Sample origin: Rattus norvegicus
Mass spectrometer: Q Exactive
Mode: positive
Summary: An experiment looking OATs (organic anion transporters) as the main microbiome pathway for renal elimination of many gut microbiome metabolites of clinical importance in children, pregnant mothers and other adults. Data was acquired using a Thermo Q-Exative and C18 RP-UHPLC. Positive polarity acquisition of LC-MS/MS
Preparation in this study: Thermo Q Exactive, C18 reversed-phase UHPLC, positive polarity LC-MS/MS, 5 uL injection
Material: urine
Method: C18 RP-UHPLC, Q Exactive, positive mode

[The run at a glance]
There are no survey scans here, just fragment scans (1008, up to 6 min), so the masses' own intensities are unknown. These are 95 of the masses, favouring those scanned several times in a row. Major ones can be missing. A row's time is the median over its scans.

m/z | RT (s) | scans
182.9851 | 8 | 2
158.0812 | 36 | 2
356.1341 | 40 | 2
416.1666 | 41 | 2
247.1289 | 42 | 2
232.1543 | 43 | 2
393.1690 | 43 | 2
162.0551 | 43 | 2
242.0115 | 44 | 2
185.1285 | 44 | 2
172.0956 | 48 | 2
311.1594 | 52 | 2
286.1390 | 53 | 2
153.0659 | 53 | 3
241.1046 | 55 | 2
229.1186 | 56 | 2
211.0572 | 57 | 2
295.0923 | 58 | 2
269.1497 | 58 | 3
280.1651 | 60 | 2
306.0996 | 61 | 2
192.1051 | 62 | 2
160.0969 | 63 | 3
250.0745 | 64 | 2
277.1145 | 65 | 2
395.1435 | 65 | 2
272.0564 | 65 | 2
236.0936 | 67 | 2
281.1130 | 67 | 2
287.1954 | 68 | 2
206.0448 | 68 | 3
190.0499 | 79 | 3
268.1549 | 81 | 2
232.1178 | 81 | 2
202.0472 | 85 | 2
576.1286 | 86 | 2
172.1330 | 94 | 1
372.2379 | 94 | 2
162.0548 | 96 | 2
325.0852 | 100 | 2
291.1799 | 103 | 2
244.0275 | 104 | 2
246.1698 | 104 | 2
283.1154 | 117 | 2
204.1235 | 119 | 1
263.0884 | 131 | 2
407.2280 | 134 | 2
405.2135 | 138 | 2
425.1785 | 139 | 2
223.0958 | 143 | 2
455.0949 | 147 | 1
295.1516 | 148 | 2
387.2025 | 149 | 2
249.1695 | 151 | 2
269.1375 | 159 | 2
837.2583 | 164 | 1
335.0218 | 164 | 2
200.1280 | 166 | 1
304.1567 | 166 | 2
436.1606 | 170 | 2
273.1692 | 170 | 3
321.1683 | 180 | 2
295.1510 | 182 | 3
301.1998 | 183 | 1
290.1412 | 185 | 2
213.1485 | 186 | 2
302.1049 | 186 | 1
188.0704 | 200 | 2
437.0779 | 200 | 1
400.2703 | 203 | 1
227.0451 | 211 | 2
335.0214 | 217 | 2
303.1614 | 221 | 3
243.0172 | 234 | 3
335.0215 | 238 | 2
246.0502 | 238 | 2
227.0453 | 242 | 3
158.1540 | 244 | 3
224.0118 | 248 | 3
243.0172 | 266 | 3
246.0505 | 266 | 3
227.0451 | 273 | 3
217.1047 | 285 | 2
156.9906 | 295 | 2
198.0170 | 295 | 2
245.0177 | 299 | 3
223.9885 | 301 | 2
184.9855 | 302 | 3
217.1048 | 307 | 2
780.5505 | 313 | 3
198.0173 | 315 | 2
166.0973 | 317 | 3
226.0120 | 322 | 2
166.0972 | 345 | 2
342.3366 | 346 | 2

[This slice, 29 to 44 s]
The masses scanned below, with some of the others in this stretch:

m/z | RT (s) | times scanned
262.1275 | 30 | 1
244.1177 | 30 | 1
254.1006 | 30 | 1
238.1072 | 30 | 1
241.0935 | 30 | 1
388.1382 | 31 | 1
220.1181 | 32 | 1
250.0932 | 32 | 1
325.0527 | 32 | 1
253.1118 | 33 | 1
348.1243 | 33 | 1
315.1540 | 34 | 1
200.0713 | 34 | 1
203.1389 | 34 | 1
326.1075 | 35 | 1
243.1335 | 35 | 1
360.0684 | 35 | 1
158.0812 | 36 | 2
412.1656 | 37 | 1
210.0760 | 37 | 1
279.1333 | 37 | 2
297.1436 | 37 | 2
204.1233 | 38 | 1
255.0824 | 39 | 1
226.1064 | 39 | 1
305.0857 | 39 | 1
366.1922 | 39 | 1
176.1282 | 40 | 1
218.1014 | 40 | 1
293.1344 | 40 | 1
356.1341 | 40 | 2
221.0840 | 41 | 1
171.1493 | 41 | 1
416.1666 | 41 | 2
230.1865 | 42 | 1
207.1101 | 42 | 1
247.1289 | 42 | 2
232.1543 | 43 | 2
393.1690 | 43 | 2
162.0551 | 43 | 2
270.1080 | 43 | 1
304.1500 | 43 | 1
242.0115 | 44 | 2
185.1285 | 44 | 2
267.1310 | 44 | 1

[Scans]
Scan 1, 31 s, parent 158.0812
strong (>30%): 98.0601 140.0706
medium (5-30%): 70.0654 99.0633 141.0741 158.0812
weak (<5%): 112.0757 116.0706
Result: The ion is C7H12NO3+. (p = 1.00).
Fragment ions: 70.0654 C4H8N+ loss of C3H4O3 | 98.0601 C5H8NO+ loss of C2H4O2 | 112.0757 C6H10NO+ loss of CH2O2 | 116.0706 C5H10NO2+ loss of C2H2O | 140.0706 C7H10NO2+ loss of H2O | 158.0812 precursor

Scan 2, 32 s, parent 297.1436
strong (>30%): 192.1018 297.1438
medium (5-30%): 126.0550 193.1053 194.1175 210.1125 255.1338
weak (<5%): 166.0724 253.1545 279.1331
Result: Ion C14H21N2O5+, likely [M+H]+ of C14H20N2O5; structure open. (p = 0.86). Class: Carboxylic acids and derivatives.
Fragment ions: 126.0550 C6H8NO2+ | 192.1018 C11H14NO2+ | 194.1175 C11H16NO2+ | 210.1125 C11H16NO3+ loss of C3H5NO2 | 253.1545 C13H21N2O3+ loss of CO2 | 255.1338 C12H19N2O4+ loss of C2H2O | 279.1331 C14H19N2O4+ loss of H2O | 297.1438 precursor
Structure candidates for C14H20N2O5 [M+H]+, most likely first: CC(=O)NC(CCCCn1cc(O)c(=O)cc1C)C(=O)O (in silico) 0.10 | CC(=O)NC(CCCCn1ccc(=O)c(O)c1C)C(=O)O (in silico) 0.05 | CC(=O)NC(CCCCNCC(=O)c1ccco1)C(=O)O (in silico) 0.03 | other 0.82

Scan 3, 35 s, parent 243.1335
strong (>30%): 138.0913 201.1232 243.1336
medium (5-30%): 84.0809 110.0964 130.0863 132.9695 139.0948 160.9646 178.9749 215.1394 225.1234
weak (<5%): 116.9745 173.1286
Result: Tentatively Naepl, CC(=O)NC(CCCCNC=CC=O)C(=O)O (C11H18N2O4, [M+H]+). (p = 0.52). Class: Carboxylic acids and derivatives.
Fragment ions: 84.0809 C5H10N+ | 110.0964 C7H12N+ | 130.0863 C6H12NO2+ | 138.0913 C8H12NO+ | 173.1286 C8H17N2O2+ loss of C3H2O2 | 201.1232 C9H17N2O3+ loss of C2H2O | 215.1394 C10H19N2O3+ loss of CO | 225.1234 C11H17N2O3+ loss of H2O | 243.1336 precursor
Structure candidates for C11H18N2O4 [M+H]+, most likely first: Naepl, CC(=O)NC(CCCCNC=CC=O)C(=O)O 0.52 | other 0.48

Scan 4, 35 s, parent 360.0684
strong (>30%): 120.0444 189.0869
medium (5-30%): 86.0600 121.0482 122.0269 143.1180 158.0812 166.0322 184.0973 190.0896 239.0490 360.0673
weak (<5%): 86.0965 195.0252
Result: Formula candidates: C13H18N3O5S2+ 0.70. Top candidate: [M+H]+ of C13H17N3O5S2. Assuming C13H18N3O5S2+: peaks explained: 239.0490 C10H11N2O3S+, 195.0252 C5H11N2O2S2+, 189.0869 C7H13N2O4+, 184.0973 C9H14NO3+, 166.0322 C8H8NOS+, 158.0812 C7H12NO3+, 143.1180 C7H15N2O+, 122.0269 C3H8NO2S+, 120.0444 C7H6NO+, 86.0965 C5H12N+, 86.0600 C4H8NO+.

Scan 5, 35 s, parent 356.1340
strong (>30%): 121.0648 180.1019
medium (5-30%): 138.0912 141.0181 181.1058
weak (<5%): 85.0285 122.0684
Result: Ion C16H22NO8+, likely [M+H]+ of C16H21NO8; structure open. (p = 1.00). Class: Organooxygen compounds.
Fragment ions: 85.0285 C4H5O2+ | 121.0648 C8H9O+ | 138.0912 C8H12NO+ | 141.0181 C6H5O4+ | 180.1019 C10H14NO2+
Structure candidates for C16H21NO8 [M+H]+, most likely first: CC(=O)NCCc1ccc(OC2OC(C(=O)O)C(O)C(O)C2O)cc1 (in silico) 0.21 | other 0.79

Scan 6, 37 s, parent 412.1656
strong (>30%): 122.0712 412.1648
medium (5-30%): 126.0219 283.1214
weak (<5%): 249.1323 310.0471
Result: Best ion formula, uncertain: C17H26N5O5S+. (p = 0.55).
Fragment ions: 122.0712 C6H8N3+ | 126.0219 C2H8NO3S+ | 283.1214 C12H19N4O2S+ | 412.1648 precursor
Structure candidates for C17H25N5O5S [M+H]+, most likely first: CC(=O)NC(CSC(CCO)=C(C)N(C=O)Cc1cnc(C)nc1N)C(=O)O (in silico) 0.14 | other 0.86

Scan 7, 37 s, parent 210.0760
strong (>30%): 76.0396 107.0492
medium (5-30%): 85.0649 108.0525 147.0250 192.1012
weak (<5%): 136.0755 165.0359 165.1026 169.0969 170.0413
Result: Likely 4-Hydroxyphenylacetylglycine, O=C(O)CNC(=O)Cc1ccc(O)cc1 (C10H11NO4, [M+H]+). (p = 0.81). Class: Carboxylic acids and derivatives.
Fragment ions: 76.0396 C2H6NO2+ | 85.0649 C5H9O+ | 107.0492 C7H7O+ hydroxybenzyl | 136.0755 C8H10NO+ loss of C2H2O3
Structure candidates for C10H11NO4 [M+H]+, most likely first: 4-Hydroxyphenylacetylglycine, O=C(O)CNC(=O)Cc1ccc(O)cc1 0.81 | other 0.19

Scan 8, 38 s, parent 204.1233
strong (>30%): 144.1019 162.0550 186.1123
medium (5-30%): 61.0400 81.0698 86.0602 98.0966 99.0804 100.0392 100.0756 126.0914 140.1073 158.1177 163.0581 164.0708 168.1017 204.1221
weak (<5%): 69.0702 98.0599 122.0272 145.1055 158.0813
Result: The ion is C9H18NO4+.

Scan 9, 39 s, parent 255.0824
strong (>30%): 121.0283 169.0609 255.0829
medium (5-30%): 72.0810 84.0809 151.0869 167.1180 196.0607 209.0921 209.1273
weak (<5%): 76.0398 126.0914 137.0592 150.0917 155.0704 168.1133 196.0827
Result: No confident match or formula.

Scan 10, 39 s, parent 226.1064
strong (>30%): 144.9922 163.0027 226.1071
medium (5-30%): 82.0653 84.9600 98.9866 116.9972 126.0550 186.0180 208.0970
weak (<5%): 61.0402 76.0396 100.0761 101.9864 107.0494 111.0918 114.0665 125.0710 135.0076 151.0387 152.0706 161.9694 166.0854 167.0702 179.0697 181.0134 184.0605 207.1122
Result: Elutes with scan 3, and the two masses fit one molecule, C11H18N2O4, as [M+H]+ there and [M+H-NH3]+ here. Without that clue: Precursor loses H2O to 208.0970. Fragments with one fitting formula: 126.0550 C6H8NO2+, 82.0653 C5H8N+, 76.0396 C2H6NO2+.

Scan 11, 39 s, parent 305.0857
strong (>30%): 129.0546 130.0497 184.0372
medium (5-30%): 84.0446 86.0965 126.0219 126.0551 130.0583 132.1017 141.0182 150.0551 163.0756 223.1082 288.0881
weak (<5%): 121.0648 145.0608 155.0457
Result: Precursor loses C6H8O6 to 129.0546. Fragments with one fitting formula: 130.0497 C5H8NO3+, 129.0546 C6H9O3+, 126.0551 C6H8NO2+, 86.0965 C5H12N+, 84.0446 C4H6NO+. Commonly read as 86.0965 (leucine or isoleucine immonium), 84.0446 (glutamate or glutamine fragment), though other structures fit.

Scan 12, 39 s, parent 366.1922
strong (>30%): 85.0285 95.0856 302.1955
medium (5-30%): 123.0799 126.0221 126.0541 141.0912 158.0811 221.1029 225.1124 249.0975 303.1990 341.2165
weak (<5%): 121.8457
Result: Fragments with one fitting formula: 158.0811 C7H12NO3+, 141.0912 C8H13O2+, 95.0856 C7H11+, 85.0285 C4H5O2+. Formula candidates: C19H28NO6+ 0.21.

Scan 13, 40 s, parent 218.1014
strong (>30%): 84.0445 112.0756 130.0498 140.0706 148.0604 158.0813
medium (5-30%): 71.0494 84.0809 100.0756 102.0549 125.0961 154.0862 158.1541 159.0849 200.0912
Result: Ion C9H16NO5+, likely [M+H]+ of C9H15NO5; structure open. (p = 0.82). Class: Carboxylic acids and derivatives.
Fragment ions: 71.0494 C4H7O+ | 84.0445 C4H6NO+ | 84.0809 C5H10N+ | 100.0756 C5H10NO+ | 102.0549 C4H8NO2+ | 112.0756 C6H10NO+ | 125.0961 C8H13O+ loss of CH3NO4 | 130.0498 C5H8NO3+ loss of C4H8O2 | 140.0706 C7H10NO2+ loss of C2H6O3 | 148.0604 C5H10NO4+ loss of C4H6O | 154.0862 C8H12NO2+ loss of CH2O2 + H2O | 158.0813 C7H12NO3+ loss of C2H4O2 | 200.0912 C9H14NO4+ loss of H2O

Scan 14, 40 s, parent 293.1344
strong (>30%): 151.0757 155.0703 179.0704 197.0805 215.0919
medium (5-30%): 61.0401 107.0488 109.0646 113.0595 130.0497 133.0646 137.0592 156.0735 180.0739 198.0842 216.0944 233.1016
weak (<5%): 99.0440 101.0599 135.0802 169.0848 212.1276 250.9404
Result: Formula candidates: C11H21N2O7+ 0.74. Top candidate: [M+H]+ of C11H20N2O7. Assuming C11H21N2O7+: fragment formulas: 233.1016 C10H17O6+, 215.0919 C10H15O5+, 197.0805 C10H13O4+, 179.0704 C10H11O3+, 155.0703 C8H11O3+, 151.0757 C9H11O2+, 137.0592 C8H9O2+, 135.0802 C9H11O+, 133.0646 C9H9O+, 130.0497 C5H8NO3+, 113.0595 C6H9O2+, 109.0646 C7H9O+, 107.0488 C7H7O+, 101.0599 C5H9O2+, 99.0440 C5H7O2+.

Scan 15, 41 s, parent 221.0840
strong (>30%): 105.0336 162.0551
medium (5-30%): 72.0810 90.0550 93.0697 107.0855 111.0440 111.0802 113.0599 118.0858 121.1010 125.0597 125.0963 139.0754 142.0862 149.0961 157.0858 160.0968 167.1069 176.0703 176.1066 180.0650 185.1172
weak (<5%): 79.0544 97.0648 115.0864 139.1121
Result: Fragments with one fitting formula: 160.0968 C7H14NO3+, 157.0858 C8H13O3+, 142.0862 C7H12NO2+, 125.0963 C8H13O+, 113.0599 C6H9O2+, 111.0802 C7H11O+, 107.0855 C8H11+, 93.0697 C7H9+.

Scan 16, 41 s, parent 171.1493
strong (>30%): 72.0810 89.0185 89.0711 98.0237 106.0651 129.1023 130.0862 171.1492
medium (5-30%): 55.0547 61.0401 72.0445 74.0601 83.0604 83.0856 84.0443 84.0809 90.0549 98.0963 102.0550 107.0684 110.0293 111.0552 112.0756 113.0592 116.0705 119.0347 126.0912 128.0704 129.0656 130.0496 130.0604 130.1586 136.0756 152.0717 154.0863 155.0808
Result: Best ion formula, uncertain: C9H19N2O+. The call may need more than this one scan. Much of the strong signal is not assigned to this ion.

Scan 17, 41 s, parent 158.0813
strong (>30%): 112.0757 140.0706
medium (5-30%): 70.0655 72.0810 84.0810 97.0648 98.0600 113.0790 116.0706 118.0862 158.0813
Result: The ion is C7H12NO3+. (p = 1.00).
Fragment ions: 70.0655 C4H8N+ loss of C3H4O3 | 72.0810 C4H10N+ loss of C3H2O3 | 84.0810 C5H10N+ loss of C2H2O3 | 97.0648 C6H9O+ loss of CH3NO2 | 98.0600 C5H8NO+ loss of C2H4O2 | 112.0757 C6H10NO+ loss of CH2O2 | 116.0706 C5H10NO2+ loss of C2H2O | 140.0706 C7H10NO2+ loss of H2O | 158.0813 precursor

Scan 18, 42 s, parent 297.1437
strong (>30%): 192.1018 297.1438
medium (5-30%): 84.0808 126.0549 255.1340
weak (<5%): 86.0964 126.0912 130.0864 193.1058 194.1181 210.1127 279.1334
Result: Ion C14H21N2O5+, likely [M+H]+ of C14H20N2O5; structure open. (p = 0.96). Class: Carboxylic acids and derivatives.
Fragment ions: 84.0808 C5H10N+ | 86.0964 C5H12N+ | 126.0549 C6H8NO2+ | 126.0912 C7H12NO+ | 130.0864 C6H12NO2+ | 192.1018 C11H14NO2+ | 194.1181 C11H16NO2+ | 210.1127 C11H16NO3+ loss of C3H5NO2 | 255.1340 C12H19N2O4+ loss of C2H2O | 279.1334 C14H19N2O4+ loss of H2O | 297.1438 precursor
Structure candidates for C14H20N2O5 [M+H]+, most likely first: CC(=O)NC(CCCCn1cc(O)c(=O)cc1C)C(=O)O (in silico) 0.07 | CC(=O)NC(CCCCn1ccc(=O)c(O)c1C)C(=O)O (in silico) 0.05 | CC(=O)NC(CCCCNCC(=O)c1ccco1)C(=O)O (in silico) 0.04 | other 0.84

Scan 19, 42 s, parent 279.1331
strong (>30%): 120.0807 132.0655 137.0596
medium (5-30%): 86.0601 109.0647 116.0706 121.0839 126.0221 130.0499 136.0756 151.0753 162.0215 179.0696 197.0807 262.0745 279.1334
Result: [M+H]+ of C14H18N2O4; a weak lead is NC(Cc1ccccc1)C(=O)N1CC(O)CC1C(=O)O or something close to it. (p = 0.68). Class: Carboxylic acids and derivatives.
Fragment ions: 86.0601 C4H8NO+ | 109.0647 C7H9O+ | 116.0706 C5H10NO2+ | 120.0807 C8H10N+ | 130.0499 C5H8NO3+ | 132.0655 C5H10NO3+ | 136.0756 C8H10NO+ | 137.0596 C8H9O2+ | 151.0753 C9H11O2+ | 179.0696 C10H11O3+ | 197.0807 C10H13O4+ loss of C4H6N2 | 279.1334 precursor

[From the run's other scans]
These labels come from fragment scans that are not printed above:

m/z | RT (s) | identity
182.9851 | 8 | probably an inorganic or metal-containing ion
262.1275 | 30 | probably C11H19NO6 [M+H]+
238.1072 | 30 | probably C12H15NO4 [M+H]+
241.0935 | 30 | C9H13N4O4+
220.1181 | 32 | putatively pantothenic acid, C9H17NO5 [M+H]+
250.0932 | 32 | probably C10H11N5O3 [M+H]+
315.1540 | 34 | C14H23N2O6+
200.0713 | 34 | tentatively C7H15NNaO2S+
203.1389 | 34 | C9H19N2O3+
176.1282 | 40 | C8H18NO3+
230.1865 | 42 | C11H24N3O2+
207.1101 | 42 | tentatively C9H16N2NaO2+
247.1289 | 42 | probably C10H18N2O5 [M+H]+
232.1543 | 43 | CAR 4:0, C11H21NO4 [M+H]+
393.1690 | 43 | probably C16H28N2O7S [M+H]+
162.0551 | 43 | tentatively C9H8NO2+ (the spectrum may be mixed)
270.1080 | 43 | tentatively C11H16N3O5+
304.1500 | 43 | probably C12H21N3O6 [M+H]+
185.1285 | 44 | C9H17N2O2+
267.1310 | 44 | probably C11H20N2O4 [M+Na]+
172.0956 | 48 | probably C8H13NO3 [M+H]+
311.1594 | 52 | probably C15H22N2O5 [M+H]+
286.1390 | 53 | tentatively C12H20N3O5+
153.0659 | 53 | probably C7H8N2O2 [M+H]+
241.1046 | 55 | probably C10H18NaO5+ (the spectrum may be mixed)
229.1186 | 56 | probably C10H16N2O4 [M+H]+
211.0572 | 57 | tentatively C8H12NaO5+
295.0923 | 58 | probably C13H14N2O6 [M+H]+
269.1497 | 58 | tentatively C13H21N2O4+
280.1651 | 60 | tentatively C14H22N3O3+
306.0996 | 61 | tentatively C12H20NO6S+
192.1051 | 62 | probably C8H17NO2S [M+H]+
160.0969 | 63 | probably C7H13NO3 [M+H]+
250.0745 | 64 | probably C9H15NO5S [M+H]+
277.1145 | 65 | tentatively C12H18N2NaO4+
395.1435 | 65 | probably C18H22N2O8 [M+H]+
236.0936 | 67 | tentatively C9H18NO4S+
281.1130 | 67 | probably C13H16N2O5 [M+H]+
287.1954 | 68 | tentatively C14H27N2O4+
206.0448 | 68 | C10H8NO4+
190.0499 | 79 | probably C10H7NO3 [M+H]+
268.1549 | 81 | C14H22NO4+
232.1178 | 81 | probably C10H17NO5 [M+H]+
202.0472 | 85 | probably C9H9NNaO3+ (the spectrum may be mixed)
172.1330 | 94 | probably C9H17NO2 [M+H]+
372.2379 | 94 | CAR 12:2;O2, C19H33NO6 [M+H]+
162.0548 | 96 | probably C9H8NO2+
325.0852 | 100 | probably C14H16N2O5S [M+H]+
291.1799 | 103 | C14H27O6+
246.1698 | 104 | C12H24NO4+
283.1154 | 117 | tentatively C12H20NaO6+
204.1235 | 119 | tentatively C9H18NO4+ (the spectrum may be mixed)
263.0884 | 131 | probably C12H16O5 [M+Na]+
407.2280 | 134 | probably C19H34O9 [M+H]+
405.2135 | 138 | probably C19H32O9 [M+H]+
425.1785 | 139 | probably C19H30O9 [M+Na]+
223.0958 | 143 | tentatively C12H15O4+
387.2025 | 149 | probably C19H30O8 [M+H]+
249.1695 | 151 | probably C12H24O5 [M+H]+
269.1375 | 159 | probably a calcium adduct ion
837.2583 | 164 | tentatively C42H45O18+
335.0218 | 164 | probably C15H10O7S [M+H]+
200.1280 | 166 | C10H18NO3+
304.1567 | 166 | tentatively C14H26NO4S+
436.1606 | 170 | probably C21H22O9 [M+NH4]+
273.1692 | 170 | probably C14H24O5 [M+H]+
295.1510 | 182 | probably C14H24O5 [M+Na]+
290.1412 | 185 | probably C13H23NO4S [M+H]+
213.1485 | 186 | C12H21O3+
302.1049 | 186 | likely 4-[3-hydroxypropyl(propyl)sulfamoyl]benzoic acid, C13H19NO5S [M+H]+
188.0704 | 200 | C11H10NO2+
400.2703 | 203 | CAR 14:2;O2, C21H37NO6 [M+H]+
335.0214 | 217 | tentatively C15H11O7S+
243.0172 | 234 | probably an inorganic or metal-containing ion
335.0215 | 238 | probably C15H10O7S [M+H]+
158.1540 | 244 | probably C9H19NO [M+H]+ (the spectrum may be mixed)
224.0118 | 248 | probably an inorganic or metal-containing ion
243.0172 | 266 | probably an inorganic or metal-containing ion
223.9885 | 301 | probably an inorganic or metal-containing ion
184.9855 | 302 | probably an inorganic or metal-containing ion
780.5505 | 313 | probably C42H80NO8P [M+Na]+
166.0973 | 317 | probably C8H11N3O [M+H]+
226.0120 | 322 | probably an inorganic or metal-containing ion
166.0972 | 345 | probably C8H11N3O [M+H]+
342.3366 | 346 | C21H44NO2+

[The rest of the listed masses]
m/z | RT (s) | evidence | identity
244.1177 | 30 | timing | probably [M+H-H2O]+ of the molecule that gives 262.1275 (C11H19NO6)
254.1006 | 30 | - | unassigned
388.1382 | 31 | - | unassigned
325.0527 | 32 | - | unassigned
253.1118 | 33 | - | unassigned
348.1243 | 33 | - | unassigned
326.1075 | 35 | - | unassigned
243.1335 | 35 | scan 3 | tentatively Naepl, C11H18N2O4 [M+H]+
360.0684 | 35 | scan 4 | unassigned
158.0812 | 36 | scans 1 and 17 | C7H12NO3+
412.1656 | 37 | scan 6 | tentatively C17H26N5O5S+
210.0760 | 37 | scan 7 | likely 4-Hydroxyphenylacetylglycine, C10H11NO4 [M+H]+
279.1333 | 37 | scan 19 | tentatively NC(Cc1ccccc1)C(=O)N1CC(O)CC1C(=O)O or an isomer, C14H18N2O4 [M+H]+
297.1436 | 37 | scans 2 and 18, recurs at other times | probably C14H20N2O5 [M+H]+ (perhaps background, or a peak's tail)
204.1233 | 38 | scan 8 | probably C9H18NO4+
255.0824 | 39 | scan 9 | unassigned
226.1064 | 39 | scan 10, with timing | probably [M+H-NH3]+ of the molecule that gives 243.1335 (tentatively Naepl)
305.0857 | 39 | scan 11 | unassigned
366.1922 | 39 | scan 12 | unassigned
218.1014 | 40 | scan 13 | probably C9H15NO5 [M+H]+
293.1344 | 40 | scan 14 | unassigned
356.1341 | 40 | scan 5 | probably C16H21NO8 [M+H]+
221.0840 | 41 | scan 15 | unassigned
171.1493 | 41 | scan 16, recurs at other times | tentatively C9H19N2O+ (the spectrum may be mixed) (perhaps background, or a peak's tail)
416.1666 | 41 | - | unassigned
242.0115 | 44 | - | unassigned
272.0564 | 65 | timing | probably [M+Na]+ of the molecule that gives 250.0745 (C9H15NO5S)
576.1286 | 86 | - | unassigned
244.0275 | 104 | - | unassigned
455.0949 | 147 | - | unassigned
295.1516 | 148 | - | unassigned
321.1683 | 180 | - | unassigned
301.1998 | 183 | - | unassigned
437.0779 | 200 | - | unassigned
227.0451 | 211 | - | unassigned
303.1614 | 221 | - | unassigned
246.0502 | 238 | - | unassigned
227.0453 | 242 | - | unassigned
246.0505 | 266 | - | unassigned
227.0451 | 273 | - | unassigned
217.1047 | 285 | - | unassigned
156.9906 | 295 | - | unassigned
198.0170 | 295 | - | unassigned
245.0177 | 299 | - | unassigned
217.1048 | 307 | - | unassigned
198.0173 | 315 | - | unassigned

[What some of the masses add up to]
- At 30 s, 2 masses probably come from one molecule, C11H19NO6: 262.1275 [M+H]+ and 244.1177 [M+H-H2O]+.
- At 35 s, 2 masses probably come from one molecule, tentatively Naepl (C11H18N2O4): 243.1335 [M+H]+ and 226.1064 [M+H-NH3]+.
- At 64 s, 2 masses probably come from one molecule, C9H15NO5S: 250.0745 [M+H]+ and 272.0564 [M+Na]+.